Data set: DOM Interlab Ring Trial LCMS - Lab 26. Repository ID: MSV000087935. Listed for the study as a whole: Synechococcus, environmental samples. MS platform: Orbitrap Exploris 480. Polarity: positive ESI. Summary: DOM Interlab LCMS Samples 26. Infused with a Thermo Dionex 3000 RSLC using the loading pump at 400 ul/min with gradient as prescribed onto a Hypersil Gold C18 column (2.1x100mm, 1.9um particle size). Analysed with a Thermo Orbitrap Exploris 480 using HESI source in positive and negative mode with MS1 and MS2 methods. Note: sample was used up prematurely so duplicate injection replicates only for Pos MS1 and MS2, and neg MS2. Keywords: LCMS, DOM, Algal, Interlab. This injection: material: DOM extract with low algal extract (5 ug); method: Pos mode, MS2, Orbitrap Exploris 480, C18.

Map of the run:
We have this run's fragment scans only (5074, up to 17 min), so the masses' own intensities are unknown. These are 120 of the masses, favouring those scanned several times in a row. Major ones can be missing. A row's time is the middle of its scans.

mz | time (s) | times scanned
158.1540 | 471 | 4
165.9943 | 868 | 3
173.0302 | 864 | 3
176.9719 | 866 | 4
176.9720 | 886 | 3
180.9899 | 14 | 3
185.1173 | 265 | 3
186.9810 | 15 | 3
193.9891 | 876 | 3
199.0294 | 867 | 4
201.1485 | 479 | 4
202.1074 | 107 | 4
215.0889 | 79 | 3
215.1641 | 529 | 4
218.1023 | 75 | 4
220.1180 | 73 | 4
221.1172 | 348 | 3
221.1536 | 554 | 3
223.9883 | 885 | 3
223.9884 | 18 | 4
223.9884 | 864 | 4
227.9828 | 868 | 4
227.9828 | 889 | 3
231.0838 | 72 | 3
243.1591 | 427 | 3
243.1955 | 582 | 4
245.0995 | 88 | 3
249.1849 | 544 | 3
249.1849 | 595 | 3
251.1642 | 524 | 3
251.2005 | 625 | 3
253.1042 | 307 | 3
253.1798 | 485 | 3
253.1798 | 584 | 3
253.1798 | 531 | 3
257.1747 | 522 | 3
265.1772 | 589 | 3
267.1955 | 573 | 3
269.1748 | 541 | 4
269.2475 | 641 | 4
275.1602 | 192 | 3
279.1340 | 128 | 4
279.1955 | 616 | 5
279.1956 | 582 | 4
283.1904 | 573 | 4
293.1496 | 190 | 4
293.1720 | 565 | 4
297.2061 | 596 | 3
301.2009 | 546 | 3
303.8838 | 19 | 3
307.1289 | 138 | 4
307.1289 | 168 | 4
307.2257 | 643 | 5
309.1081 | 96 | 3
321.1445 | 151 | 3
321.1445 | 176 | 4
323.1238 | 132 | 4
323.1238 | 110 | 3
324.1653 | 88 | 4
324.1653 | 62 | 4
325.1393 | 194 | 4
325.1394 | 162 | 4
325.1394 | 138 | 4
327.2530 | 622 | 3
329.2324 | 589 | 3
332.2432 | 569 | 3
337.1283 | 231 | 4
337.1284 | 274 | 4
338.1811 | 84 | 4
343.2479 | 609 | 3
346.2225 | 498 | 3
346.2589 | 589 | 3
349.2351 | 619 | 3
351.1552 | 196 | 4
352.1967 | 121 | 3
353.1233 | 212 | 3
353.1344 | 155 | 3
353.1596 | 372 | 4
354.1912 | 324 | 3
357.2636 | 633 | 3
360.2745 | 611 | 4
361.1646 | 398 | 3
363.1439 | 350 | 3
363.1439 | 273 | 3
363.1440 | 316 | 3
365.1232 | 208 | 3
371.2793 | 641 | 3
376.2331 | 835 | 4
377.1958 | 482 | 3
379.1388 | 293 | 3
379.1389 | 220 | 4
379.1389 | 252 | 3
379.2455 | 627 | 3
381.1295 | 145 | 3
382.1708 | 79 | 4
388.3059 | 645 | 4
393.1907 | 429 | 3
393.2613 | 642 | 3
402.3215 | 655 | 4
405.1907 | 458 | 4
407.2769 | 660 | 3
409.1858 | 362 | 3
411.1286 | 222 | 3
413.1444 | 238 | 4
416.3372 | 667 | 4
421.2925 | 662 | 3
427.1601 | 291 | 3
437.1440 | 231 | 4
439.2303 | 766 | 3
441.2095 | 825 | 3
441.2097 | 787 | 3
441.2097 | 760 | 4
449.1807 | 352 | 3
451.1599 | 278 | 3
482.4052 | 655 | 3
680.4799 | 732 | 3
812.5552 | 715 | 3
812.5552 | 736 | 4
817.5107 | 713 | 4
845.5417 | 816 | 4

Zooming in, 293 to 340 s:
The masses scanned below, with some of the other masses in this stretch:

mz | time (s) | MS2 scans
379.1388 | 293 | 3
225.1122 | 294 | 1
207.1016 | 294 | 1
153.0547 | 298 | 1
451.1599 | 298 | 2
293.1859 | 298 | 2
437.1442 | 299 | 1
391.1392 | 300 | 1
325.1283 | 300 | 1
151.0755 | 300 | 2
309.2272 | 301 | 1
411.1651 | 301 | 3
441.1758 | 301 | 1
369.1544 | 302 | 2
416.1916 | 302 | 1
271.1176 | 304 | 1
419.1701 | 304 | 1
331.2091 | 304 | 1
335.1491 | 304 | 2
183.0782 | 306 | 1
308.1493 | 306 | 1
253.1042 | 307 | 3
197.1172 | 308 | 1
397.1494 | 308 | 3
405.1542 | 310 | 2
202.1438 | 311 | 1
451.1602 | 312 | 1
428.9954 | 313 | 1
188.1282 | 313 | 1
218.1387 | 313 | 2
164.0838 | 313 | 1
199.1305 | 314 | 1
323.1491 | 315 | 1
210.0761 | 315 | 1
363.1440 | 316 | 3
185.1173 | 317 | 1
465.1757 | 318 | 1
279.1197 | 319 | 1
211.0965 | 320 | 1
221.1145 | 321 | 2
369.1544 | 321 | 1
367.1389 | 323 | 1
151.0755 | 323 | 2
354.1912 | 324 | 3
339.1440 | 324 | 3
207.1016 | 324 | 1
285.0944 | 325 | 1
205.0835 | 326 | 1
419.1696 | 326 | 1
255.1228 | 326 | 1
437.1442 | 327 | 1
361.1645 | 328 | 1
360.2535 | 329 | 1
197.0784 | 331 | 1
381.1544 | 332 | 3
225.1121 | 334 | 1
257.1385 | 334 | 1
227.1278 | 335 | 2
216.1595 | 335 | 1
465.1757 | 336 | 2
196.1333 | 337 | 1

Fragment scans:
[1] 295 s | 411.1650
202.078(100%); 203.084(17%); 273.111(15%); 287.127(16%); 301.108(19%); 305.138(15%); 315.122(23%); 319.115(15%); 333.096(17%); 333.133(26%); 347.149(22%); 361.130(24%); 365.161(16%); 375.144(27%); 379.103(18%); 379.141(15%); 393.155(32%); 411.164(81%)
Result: Ion C20H27O9+, likely [M+H]+ of C20H26O9; structure open. Confidence 0.85.
Peak assignments:
  m/z 273.111 C16H17O4+ loss of C4H10O5
  m/z 287.127 C17H19O4+ loss of C3H8O5
  m/z 301.108 C17H17O5+
  m/z 305.138 C17H21O5+ loss of C3H6O4
  m/z 315.122 C18H19O5+
  m/z 333.096 C17H17O7+
  m/z 333.133 C18H21O6+ loss of C2H6O3
  m/z 347.149 C19H23O6+ loss of CH2O2 + H2O
  m/z 375.144 C20H23O7+ loss of 2 H2O
  m/z 393.155 C20H25O8+ loss of H2O
  m/z 411.164 C20H27O9+ precursor

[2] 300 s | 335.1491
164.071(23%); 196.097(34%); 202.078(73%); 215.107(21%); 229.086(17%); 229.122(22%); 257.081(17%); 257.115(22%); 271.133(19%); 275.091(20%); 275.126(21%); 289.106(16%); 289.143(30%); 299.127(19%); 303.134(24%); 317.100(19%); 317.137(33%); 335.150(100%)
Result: Composition C18H23O6+; not identified further. Confidence 0.99.
Peak assignments:
  m/z 215.107 C14H15O2+ loss of C4H8O4
  m/z 229.086 C14H13O3+ loss of C4H10O3
  m/z 229.122 C15H17O2+ loss of C3H6O4
  m/z 257.081 C15H13O4+
  m/z 271.133 C17H19O3+ loss of CH2O2 + H2O
  m/z 275.091 C15H15O5+ loss of C3H8O
  m/z 289.106 C16H17O5+ loss of C2H6O
  m/z 289.143 C17H21O4+ loss of CH2O2
  m/z 299.127 C18H19O4+ loss of 2 H2O
  m/z 335.150 C18H23O6+ precursor

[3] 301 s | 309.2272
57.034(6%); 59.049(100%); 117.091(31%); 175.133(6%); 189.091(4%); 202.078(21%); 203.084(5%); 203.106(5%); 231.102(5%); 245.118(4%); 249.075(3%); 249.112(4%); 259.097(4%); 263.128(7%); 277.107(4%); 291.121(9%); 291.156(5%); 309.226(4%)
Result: [M+H]+ of C15H32O6; a weak lead is PPG (5), CC(O)COC(C)COC(C)COC(C)COC(C)CO or something close to it. The call may need more than this one scan. Confidence 0.51.
Chance of each structure for C15H32O6 [M+H]+:
  PPG (5), CC(O)COC(C)COC(C)COC(C)COC(C)CO 31%
  something else 69%
Peak assignments:
  m/z 57.034 C3H5O+
  m/z 59.049 C3H7O+
  m/z 117.091 C6H13O2+ loss of C9H20O4
  m/z 175.133 C9H19O3+ loss of C6H14O3
  m/z 309.226 C15H33O6+ precursor

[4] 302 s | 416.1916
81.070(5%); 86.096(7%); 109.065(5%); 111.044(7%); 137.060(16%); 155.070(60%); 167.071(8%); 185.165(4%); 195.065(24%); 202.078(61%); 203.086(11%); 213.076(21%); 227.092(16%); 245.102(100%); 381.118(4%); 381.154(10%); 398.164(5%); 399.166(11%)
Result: Composition C19H30NO9+; not identified further. Confidence 1.00.
Peak assignments:
  m/z 81.070 C6H9+
  m/z 109.065 C7H9O+
  m/z 111.044 C6H7O2+
  m/z 137.060 C8H9O2+
  m/z 155.070 C8H11O3+
  m/z 167.071 C9H11O3+
  m/z 195.065 C10H11O4+
  m/z 213.076 C10H13O5+
  m/z 227.092 C11H15O5+ loss of C8H15NO4
  m/z 245.102 C11H17O6+ loss of C8H13NO3
  m/z 381.154 C19H25O8+ loss of H2O + NH3
  m/z 399.166 C19H27O9+ loss of NH3

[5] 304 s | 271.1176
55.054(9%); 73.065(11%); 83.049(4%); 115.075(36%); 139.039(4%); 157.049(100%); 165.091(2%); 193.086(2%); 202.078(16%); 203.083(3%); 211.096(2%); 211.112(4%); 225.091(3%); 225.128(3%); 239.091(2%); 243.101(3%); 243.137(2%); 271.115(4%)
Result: Ion C13H19O6+, likely [M+H]+ of C13H18O6; structure open. Confidence 0.86.
Peak assignments:
  m/z 55.054 C4H7+
  m/z 73.065 C4H9O+ loss of C9H10O5
  m/z 115.075 C6H11O2+ loss of C7H8O4
  m/z 157.049 C7H9O4+ loss of C6H10O2
  m/z 271.115 C13H19O6+ precursor

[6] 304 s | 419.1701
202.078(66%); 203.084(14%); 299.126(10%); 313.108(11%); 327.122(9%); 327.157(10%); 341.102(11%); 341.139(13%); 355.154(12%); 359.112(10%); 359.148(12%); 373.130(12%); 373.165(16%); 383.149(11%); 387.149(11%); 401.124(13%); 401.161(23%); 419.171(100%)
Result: Composition C22H27O8+; not identified further. Confidence 1.00.
Peak assignments:
  m/z 313.108 C18H17O5+ loss of C4H10O3
  m/z 341.102 C19H17O6+
  m/z 341.139 C20H21O5+ loss of C2H6O3
  m/z 355.154 C21H23O5+ loss of CH2O2 + H2O
  m/z 359.112 C19H19O7+ loss of C3H8O
  m/z 359.148 C20H23O6+ loss of C2H4O2
  m/z 373.165 C21H25O6+ loss of CH2O2
  m/z 383.149 C22H23O6+ loss of 2 H2O
  m/z 419.171 C22H27O8+ precursor

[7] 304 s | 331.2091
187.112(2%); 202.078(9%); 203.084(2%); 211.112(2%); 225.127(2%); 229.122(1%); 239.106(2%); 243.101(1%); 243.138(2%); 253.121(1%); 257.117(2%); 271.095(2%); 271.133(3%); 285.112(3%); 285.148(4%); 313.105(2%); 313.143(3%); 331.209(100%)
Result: Appears at about the same time as scan 3, and the two masses fit one molecule, C15H32O6, as [M+H]+ there and [M+Na]+ here. From this scan alone: Reads as calcium adduct ion (CaC15H35N2OS+). Confidence 0.51.

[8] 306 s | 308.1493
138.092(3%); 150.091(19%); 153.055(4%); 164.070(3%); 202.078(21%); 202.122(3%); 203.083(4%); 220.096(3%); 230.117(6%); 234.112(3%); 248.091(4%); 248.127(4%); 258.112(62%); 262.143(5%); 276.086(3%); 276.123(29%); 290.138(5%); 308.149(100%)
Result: Composition C16H22NO5+; not identified further. Confidence 1.00.
Peak assignments:
  m/z 138.092 C8H12NO+ loss of C8H10O4
  m/z 150.091 C9H12NO+ loss of C7H10O4
  m/z 153.055 C8H9O3+ loss of C8H13NO2
  m/z 164.070 C9H10NO2+ loss of C7H12O3
  m/z 202.122 C13H16NO+ loss of C3H6O4
  m/z 230.117 C14H16NO2+ loss of C2H6O3
  m/z 234.112 C13H16NO3+ loss of C3H6O2
  m/z 258.112 C15H16NO3+
  m/z 262.143 C15H20NO3+ loss of CH2O2
  m/z 276.123 C15H18NO4+ loss of CH4O
  m/z 308.149 C16H22NO5+ precursor

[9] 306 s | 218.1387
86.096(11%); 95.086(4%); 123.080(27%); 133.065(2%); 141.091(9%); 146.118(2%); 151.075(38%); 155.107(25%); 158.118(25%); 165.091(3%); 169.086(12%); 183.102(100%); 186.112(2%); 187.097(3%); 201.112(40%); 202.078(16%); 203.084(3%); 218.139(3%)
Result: Composition C10H20NO4+; not identified further. Confidence 1.00.
Peak assignments:
  m/z 141.091 C8H13O2+ loss of C2H7NO2
  m/z 151.075 C9H11O2+
  m/z 155.107 C9H15O2+ loss of CH5NO2
  m/z 158.118 C8H16NO2+ loss of C2H4O2
  m/z 169.086 C9H13O3+
  m/z 183.102 C10H15O3+ loss of H2O + NH3
  m/z 201.112 C10H17O4+ loss of NH3
  m/z 218.139 C10H20NO4+ precursor

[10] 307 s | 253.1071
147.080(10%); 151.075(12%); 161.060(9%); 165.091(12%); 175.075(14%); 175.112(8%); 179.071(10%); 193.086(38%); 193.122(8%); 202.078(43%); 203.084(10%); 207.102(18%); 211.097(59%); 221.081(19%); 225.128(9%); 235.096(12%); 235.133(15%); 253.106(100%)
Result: Composition C13H17O5+; not identified further. Confidence 1.00.
Peak assignments:
  m/z 147.080 C10H11O+ loss of C3H6O4
  m/z 151.075 C9H11O2+ loss of C4H6O3
  m/z 161.060 C10H9O2+ loss of C3H8O3
  m/z 165.091 C10H13O2+ loss of C3H4O3
  m/z 175.075 C11H11O2+ loss of C2H6O3
  m/z 175.112 C12H15O+ loss of CH2O4
  m/z 179.071 C10H11O3+ loss of C3H6O2
  m/z 193.086 C11H13O3+ loss of C2H4O2
  m/z 207.102 C12H15O3+ loss of CH2O2
  m/z 211.097 C11H15O4+ loss of C2H2O
  m/z 221.081 C12H13O4+ loss of CH4O
  m/z 235.096 C13H15O4+ loss of H2O
  m/z 253.106 C13H17O5+ precursor

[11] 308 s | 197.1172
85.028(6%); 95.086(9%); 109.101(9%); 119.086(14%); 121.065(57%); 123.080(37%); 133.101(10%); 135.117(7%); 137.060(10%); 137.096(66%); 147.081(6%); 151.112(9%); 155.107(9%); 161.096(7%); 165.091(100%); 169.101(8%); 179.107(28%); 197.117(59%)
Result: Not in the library, but it fragments like Methyl jasmonate (CCC=CCC1C(=O)CCC1CC(=O)OC) offset by -28.0313 = -C2H4. 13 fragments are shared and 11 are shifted. Likely C11H16O3, observed as [M+H]+. The link is tentative.
Peak assignments:
  m/z 95.086 C7H11+ loss of C4H6O3
  m/z 109.101 C8H13+ loss of C3H4O3
  m/z 119.086 C9H11+ loss of C2H6O3
  m/z 121.065 C8H9O+ loss of C3H8O2
  m/z 133.101 C10H13+ loss of CH2O2 + H2O
  m/z 137.060 C8H9O2+ loss of C3H8O
  m/z 137.096 C9H13O+ loss of C2H4O2
  m/z 147.081 C10H11O+
  m/z 151.112 C10H15O+ loss of CH2O2
  m/z 161.096 C11H13O+ loss of 2 H2O
  m/z 165.091 C10H13O2+ loss of CH4O
  m/z 179.107 C11H15O2+ loss of H2O
  m/z 197.117 C11H17O3+ precursor

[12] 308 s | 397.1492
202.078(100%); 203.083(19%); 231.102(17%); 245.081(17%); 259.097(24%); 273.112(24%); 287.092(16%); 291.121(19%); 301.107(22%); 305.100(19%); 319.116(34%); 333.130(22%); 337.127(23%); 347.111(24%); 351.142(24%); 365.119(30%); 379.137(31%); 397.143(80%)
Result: Precursor loses H2O to 379.137, C2H4O2 to 337.127.

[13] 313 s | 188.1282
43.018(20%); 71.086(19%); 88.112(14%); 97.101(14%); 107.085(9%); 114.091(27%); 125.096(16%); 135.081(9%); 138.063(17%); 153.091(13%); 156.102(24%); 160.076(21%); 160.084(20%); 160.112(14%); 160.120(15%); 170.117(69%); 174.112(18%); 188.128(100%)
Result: Composition C9H18NO3+; not identified further. Confidence 0.93.
Chance of each structure for C9H17NO3 [M+H]+:
  8-amino-7-oxononanoic acid, CC(N)C(=O)CCCCCC(=O)O 39%
  something else 61%
Peak assignments:
  m/z 43.018 C2H3O+ loss of C7H15NO2
  m/z 71.086 C5H11+ loss of C4H7NO3
  m/z 88.112 C5H14N+ loss of C4H4O3
  m/z 97.101 C7H13+ loss of C2H5NO3
  m/z 107.085 C8H11+
  m/z 114.091 C6H12NO+ loss of C3H6O2
  m/z 125.096 C8H13O+ loss of CH5NO2
  m/z 135.081 C9H11O+ loss of 2 H2O + NH3
  m/z 153.091 C9H13O2+ loss of H2O + NH3
  m/z 156.102 C8H14NO2+ loss of CH4O
  m/z 170.117 C9H16NO2+ loss of H2O
  m/z 174.112 C8H16NO3+ loss of CH2
  m/z 188.128 C9H18NO3+ precursor

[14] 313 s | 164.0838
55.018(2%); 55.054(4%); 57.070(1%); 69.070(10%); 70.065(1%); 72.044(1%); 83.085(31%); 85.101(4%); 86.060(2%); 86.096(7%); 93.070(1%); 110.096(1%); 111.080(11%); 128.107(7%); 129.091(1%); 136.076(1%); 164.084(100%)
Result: Ion formula probably C7H15ClNO+. Confidence 0.59.
Chance of each structure for C7H14ClNO [M+H]+:
  7-chloroheptanamide, NC(=O)CCCCCCCl 23%
  something else 77%
Peak assignments:
  m/z 55.018 C3H3O+
  m/z 55.054 C4H7+ loss of C3H8ClNO
  m/z 69.070 C5H9+ loss of C2H6ClNO
  m/z 83.085 C6H11+ loss of CH4ClNO
  m/z 85.101 C6H13+ loss of CH2ClNO
  m/z 86.060 C4H8NO+ loss of C3H7Cl
  m/z 86.096 C5H12N+ loss of C2H3ClO
  m/z 128.107 C7H14NO+ loss of HCl
  m/z 164.084 C7H15ClNO+ precursor

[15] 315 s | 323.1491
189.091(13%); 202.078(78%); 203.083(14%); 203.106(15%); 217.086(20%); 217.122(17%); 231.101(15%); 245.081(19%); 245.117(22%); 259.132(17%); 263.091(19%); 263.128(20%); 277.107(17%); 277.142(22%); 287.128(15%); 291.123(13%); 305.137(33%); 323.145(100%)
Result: Precursor loses 2 H2O to 287.128, C2H6O to 277.107, C2H4O2 to 263.128, CH2O2 + H2O to 259.132.

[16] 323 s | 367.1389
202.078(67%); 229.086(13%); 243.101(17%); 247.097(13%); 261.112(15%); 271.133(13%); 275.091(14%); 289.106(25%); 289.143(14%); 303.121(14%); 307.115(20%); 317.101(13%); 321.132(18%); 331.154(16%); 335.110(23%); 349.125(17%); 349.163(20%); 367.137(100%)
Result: Ion C18H23O8+, likely [M+H]+ of C18H22O8; structure open. Confidence 0.88.
Peak assignments:
  m/z 229.086 C14H13O3+ loss of C4H10O5
  m/z 243.101 C15H15O3+ loss of C3H8O5
  m/z 247.097 C14H15O4+ loss of C4H8O4
  m/z 261.112 C15H17O4+ loss of C3H6O4
  m/z 271.133 C17H19O3+ loss of CH4O5
  m/z 275.091 C15H15O5+ loss of C3H8O3
  m/z 289.106 C16H17O5+ loss of C2H6O3
  m/z 289.143 C17H21O4+ loss of CH2O4
  m/z 321.132 C17H21O6+ loss of CH2O2
  m/z 367.137 C18H23O8+ precursor

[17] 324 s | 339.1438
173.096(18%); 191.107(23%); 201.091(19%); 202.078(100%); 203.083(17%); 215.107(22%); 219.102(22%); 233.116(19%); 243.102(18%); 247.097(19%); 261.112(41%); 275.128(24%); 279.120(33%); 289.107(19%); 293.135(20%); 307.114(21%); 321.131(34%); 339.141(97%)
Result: Precursor loses CH2O2 + H2O to 275.128.

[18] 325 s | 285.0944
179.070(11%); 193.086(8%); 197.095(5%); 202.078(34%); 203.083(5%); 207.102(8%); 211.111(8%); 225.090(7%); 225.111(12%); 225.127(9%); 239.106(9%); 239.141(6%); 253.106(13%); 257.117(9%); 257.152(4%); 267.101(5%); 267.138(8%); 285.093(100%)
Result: Reads as calcium adduct ion (CaC11H21N2O2S+). Confidence 0.56.

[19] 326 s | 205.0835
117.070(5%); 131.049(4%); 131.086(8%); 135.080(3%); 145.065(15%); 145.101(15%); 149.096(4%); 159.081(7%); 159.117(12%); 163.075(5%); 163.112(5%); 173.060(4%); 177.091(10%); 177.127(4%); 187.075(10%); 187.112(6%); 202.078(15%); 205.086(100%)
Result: Small ions: 149.096 C10H13O+, 135.080 C9H11O+.

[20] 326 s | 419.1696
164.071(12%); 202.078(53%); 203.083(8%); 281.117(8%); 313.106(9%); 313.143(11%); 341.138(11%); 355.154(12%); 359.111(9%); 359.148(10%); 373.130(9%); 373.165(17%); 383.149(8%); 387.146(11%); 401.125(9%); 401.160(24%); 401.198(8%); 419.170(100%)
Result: Ion C22H27O8+, likely [M+H]+ of C22H26O8; structure open. Confidence 0.82.
Peak assignments:
  m/z 281.117 C18H17O3+ loss of C4H10O5
  m/z 313.106 C18H17O5+ loss of C4H10O3
  m/z 313.143 C19H21O4+ loss of C3H6O4
  m/z 341.138 C20H21O5+ loss of C2H6O3
  m/z 355.154 C21H23O5+ loss of CH2O2 + H2O
  m/z 373.165 C21H25O6+ loss of CH2O2
  m/z 383.149 C22H23O6+ loss of 2 H2O
  m/z 401.160 C22H25O7+ loss of H2O
  m/z 419.170 C22H27O8+ precursor

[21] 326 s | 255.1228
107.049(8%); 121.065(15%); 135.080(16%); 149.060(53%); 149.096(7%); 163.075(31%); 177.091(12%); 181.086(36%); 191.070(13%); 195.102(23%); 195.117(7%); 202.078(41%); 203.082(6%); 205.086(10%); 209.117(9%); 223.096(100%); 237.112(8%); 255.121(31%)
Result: Ion C13H19O5+, likely [M+H]+ of C13H18O5; structure open. Confidence 0.86.
Peak assignments:
  m/z 107.049 C7H7O+ loss of C6H12O4
  m/z 121.065 C8H9O+ loss of C5H10O4
  m/z 135.080 C9H11O+ loss of C4H8O4
  m/z 149.060 C9H9O2+ loss of C4H10O3
  m/z 149.096 C10H13O+ loss of C3H6O4
  m/z 163.075 C10H11O2+ loss of C3H8O3
  m/z 177.091 C11H13O2+ loss of C2H6O3
  m/z 181.086 C10H13O3+ loss of C3H6O2
  m/z 191.070 C11H11O3+
  m/z 195.102 C11H15O3+ loss of C2H4O2
  m/z 205.086 C12H13O3+
  m/z 209.117 C12H17O3+ loss of CH2O2
  m/z 223.096 C12H15O4+ loss of CH4O
  m/z 237.112 C13H17O4+ loss of H2O
  m/z 255.121 C13H19O5+ precursor

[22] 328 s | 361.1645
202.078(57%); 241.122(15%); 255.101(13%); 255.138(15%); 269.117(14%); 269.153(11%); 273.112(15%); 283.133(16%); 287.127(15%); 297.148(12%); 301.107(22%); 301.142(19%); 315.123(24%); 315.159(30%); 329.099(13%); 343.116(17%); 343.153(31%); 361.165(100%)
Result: Ion C20H25O6+, likely [M+H]+ of C20H24O6; structure open. Confidence 0.85.
Peak assignments:
  m/z 241.122 C16H17O2+ loss of C4H8O4
  m/z 255.101 C16H15O3+ loss of C4H10O3
  m/z 255.138 C17H19O2+ loss of C3H6O4
  m/z 269.117 C17H17O3+ loss of C3H8O3
  m/z 269.153 C18H21O2+ loss of C2H4O4
  m/z 273.112 C16H17O4+ loss of C4H8O2
  m/z 283.133 C18H19O3+ loss of C2H6O3
  m/z 297.148 C19H21O3+ loss of CH2O2 + H2O
  m/z 301.107 C17H17O5+ loss of C3H8O
  m/z 315.123 C18H19O5+ loss of C2H6O
  m/z 315.159 C19H23O4+ loss of CH2O2
  m/z 343.153 C20H23O5+ loss of H2O
  m/z 361.165 C20H25O6+ precursor

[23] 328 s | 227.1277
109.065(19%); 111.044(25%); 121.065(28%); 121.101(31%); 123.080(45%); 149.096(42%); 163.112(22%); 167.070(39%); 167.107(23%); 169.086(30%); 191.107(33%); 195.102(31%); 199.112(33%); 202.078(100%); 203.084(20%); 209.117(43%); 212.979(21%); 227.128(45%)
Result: Ion C12H19O4+, likely [M+H]+ of C12H18O4; structure open. Confidence 0.86.
Peak assignments:
  m/z 109.065 C7H9O+ loss of C5H10O3
  m/z 111.044 C6H7O2+ loss of C6H12O2
  m/z 121.065 C8H9O+ loss of C4H10O3
  m/z 121.101 C9H13+ loss of C3H6O4
  m/z 149.096 C10H13O+ loss of C2H6O3
  m/z 163.112 C11H15O+ loss of CH2O2 + H2O
  m/z 167.070 C9H11O3+ loss of C3H8O
  m/z 167.107 C10H15O2+ loss of C2H4O2
  m/z 169.086 C9H13O3+ loss of C3H6O
  m/z 191.107 C12H15O2+ loss of 2 H2O
  m/z 195.102 C11H15O3+ loss of CH4O
  m/z 209.117 C12H17O3+ loss of H2O
  m/z 227.128 C12H19O4+ precursor

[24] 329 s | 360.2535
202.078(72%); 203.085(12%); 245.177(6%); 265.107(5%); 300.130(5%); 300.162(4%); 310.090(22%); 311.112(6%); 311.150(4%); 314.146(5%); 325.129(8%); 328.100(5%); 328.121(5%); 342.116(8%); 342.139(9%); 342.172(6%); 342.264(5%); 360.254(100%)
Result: Ion formula probably C22H34NO3+.

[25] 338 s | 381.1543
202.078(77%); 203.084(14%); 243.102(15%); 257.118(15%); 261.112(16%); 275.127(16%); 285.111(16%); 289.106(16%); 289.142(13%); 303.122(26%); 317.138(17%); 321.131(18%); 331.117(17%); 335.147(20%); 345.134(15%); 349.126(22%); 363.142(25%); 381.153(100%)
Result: Ion C19H25O8+, likely [M+H]+ of C19H24O8; structure open. Confidence 0.94.
Peak assignments:
  m/z 243.102 C15H15O3+ loss of C4H10O5
  m/z 257.118 C16H17O3+ loss of C3H8O5
  m/z 261.112 C15H17O4+ loss of C4H8O4
  m/z 275.127 C16H19O4+ loss of C3H6O4
  m/z 285.111 C17H17O4+
  m/z 289.106 C16H17O5+ loss of C3H8O3
  m/z 303.122 C17H19O5+ loss of C2H6O3
  m/z 317.138 C18H21O5+ loss of CH2O2 + H2O
  m/z 331.117 C18H19O6+
  m/z 345.134 C19H21O6+ loss of 2 H2O
  m/z 381.153 C19H25O8+ precursor

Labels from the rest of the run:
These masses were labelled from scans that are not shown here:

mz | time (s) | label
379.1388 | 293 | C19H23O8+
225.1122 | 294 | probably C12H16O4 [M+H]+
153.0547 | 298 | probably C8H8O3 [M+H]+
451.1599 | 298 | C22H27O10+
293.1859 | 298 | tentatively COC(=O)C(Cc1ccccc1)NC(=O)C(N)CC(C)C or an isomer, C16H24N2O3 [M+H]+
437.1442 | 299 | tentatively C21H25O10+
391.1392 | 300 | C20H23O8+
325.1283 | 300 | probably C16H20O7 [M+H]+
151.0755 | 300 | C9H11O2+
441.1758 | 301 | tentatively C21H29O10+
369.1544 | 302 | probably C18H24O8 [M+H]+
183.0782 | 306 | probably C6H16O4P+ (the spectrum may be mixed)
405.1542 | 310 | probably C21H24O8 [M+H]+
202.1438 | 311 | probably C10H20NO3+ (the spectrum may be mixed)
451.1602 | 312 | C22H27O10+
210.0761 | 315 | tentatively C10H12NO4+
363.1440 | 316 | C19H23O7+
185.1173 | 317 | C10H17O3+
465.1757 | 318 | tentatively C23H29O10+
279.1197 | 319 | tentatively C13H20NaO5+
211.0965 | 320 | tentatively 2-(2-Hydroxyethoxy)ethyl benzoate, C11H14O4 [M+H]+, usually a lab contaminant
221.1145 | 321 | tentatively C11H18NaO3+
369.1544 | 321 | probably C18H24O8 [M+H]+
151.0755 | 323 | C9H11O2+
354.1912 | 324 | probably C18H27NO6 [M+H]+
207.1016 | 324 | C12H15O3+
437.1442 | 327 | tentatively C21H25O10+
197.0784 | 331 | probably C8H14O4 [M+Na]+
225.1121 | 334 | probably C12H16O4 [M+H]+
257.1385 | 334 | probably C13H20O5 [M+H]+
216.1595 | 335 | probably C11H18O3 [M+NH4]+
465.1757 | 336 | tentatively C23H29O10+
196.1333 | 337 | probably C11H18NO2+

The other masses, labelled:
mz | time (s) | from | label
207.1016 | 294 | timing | probably [M+H-H2O]+ of the molecule that gives 225.1122 (C12H16O4)
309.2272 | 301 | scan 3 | tentatively PPG (5) or an isomer, C15H32O6 [M+H]+, usually a lab contaminant
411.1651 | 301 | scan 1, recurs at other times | probably C20H26O9 [M+H]+ (perhaps background, or a peak's tail)
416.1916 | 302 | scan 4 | C19H30NO9+
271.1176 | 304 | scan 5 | probably C13H18O6 [M+H]+
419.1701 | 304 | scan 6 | C22H27O8+
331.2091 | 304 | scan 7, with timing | probably [M+Na]+ of the molecule that gives 309.2272 (tentatively PPG (5) or an isomer), usually a lab contaminant
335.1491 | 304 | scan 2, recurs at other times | C18H23O6+ (perhaps background, or a peak's tail)
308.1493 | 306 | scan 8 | C16H22NO5+
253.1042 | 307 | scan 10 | C13H17O5+
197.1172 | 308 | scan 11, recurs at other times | probably C11H16O3 [M+H]+ (perhaps background, or a peak's tail)
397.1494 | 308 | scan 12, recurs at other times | no label (perhaps background, or a peak's tail)
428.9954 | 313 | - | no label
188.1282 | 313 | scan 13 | C9H18NO3+
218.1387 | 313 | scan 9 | C10H20NO4+
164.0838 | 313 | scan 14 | tentatively C7H15ClNO+
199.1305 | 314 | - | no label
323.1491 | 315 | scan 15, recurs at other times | no label (perhaps background, or a peak's tail)
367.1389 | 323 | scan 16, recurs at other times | probably C18H22O8 [M+H]+ (perhaps background, or a peak's tail)
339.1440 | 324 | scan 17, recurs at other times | no label (perhaps background, or a peak's tail)
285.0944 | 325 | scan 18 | probably a calcium adduct ion
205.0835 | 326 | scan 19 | no label
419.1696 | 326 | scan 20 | probably C22H26O8 [M+H]+
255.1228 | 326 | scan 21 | probably C13H18O5 [M+H]+
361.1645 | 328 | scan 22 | probably C20H24O6 [M+H]+
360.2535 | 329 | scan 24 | tentatively C22H34NO3+
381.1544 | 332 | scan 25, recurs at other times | probably C19H24O8 [M+H]+ (perhaps background, or a peak's tail)
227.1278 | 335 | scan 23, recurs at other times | probably C12H18O4 [M+H]+ (perhaps background, or a peak's tail)

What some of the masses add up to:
- At 294 s, 2 masses probably come from one molecule, C12H16O4: 225.1122 [M+H]+ and 207.1016 [M+H-H2O]+.
- At 301 s, 2 masses probably come from one molecule, tentatively PPG (5) or an isomer (C15H32O6), usually a lab contaminant: 309.2272 [M+H]+ and 331.2091 [M+Na]+.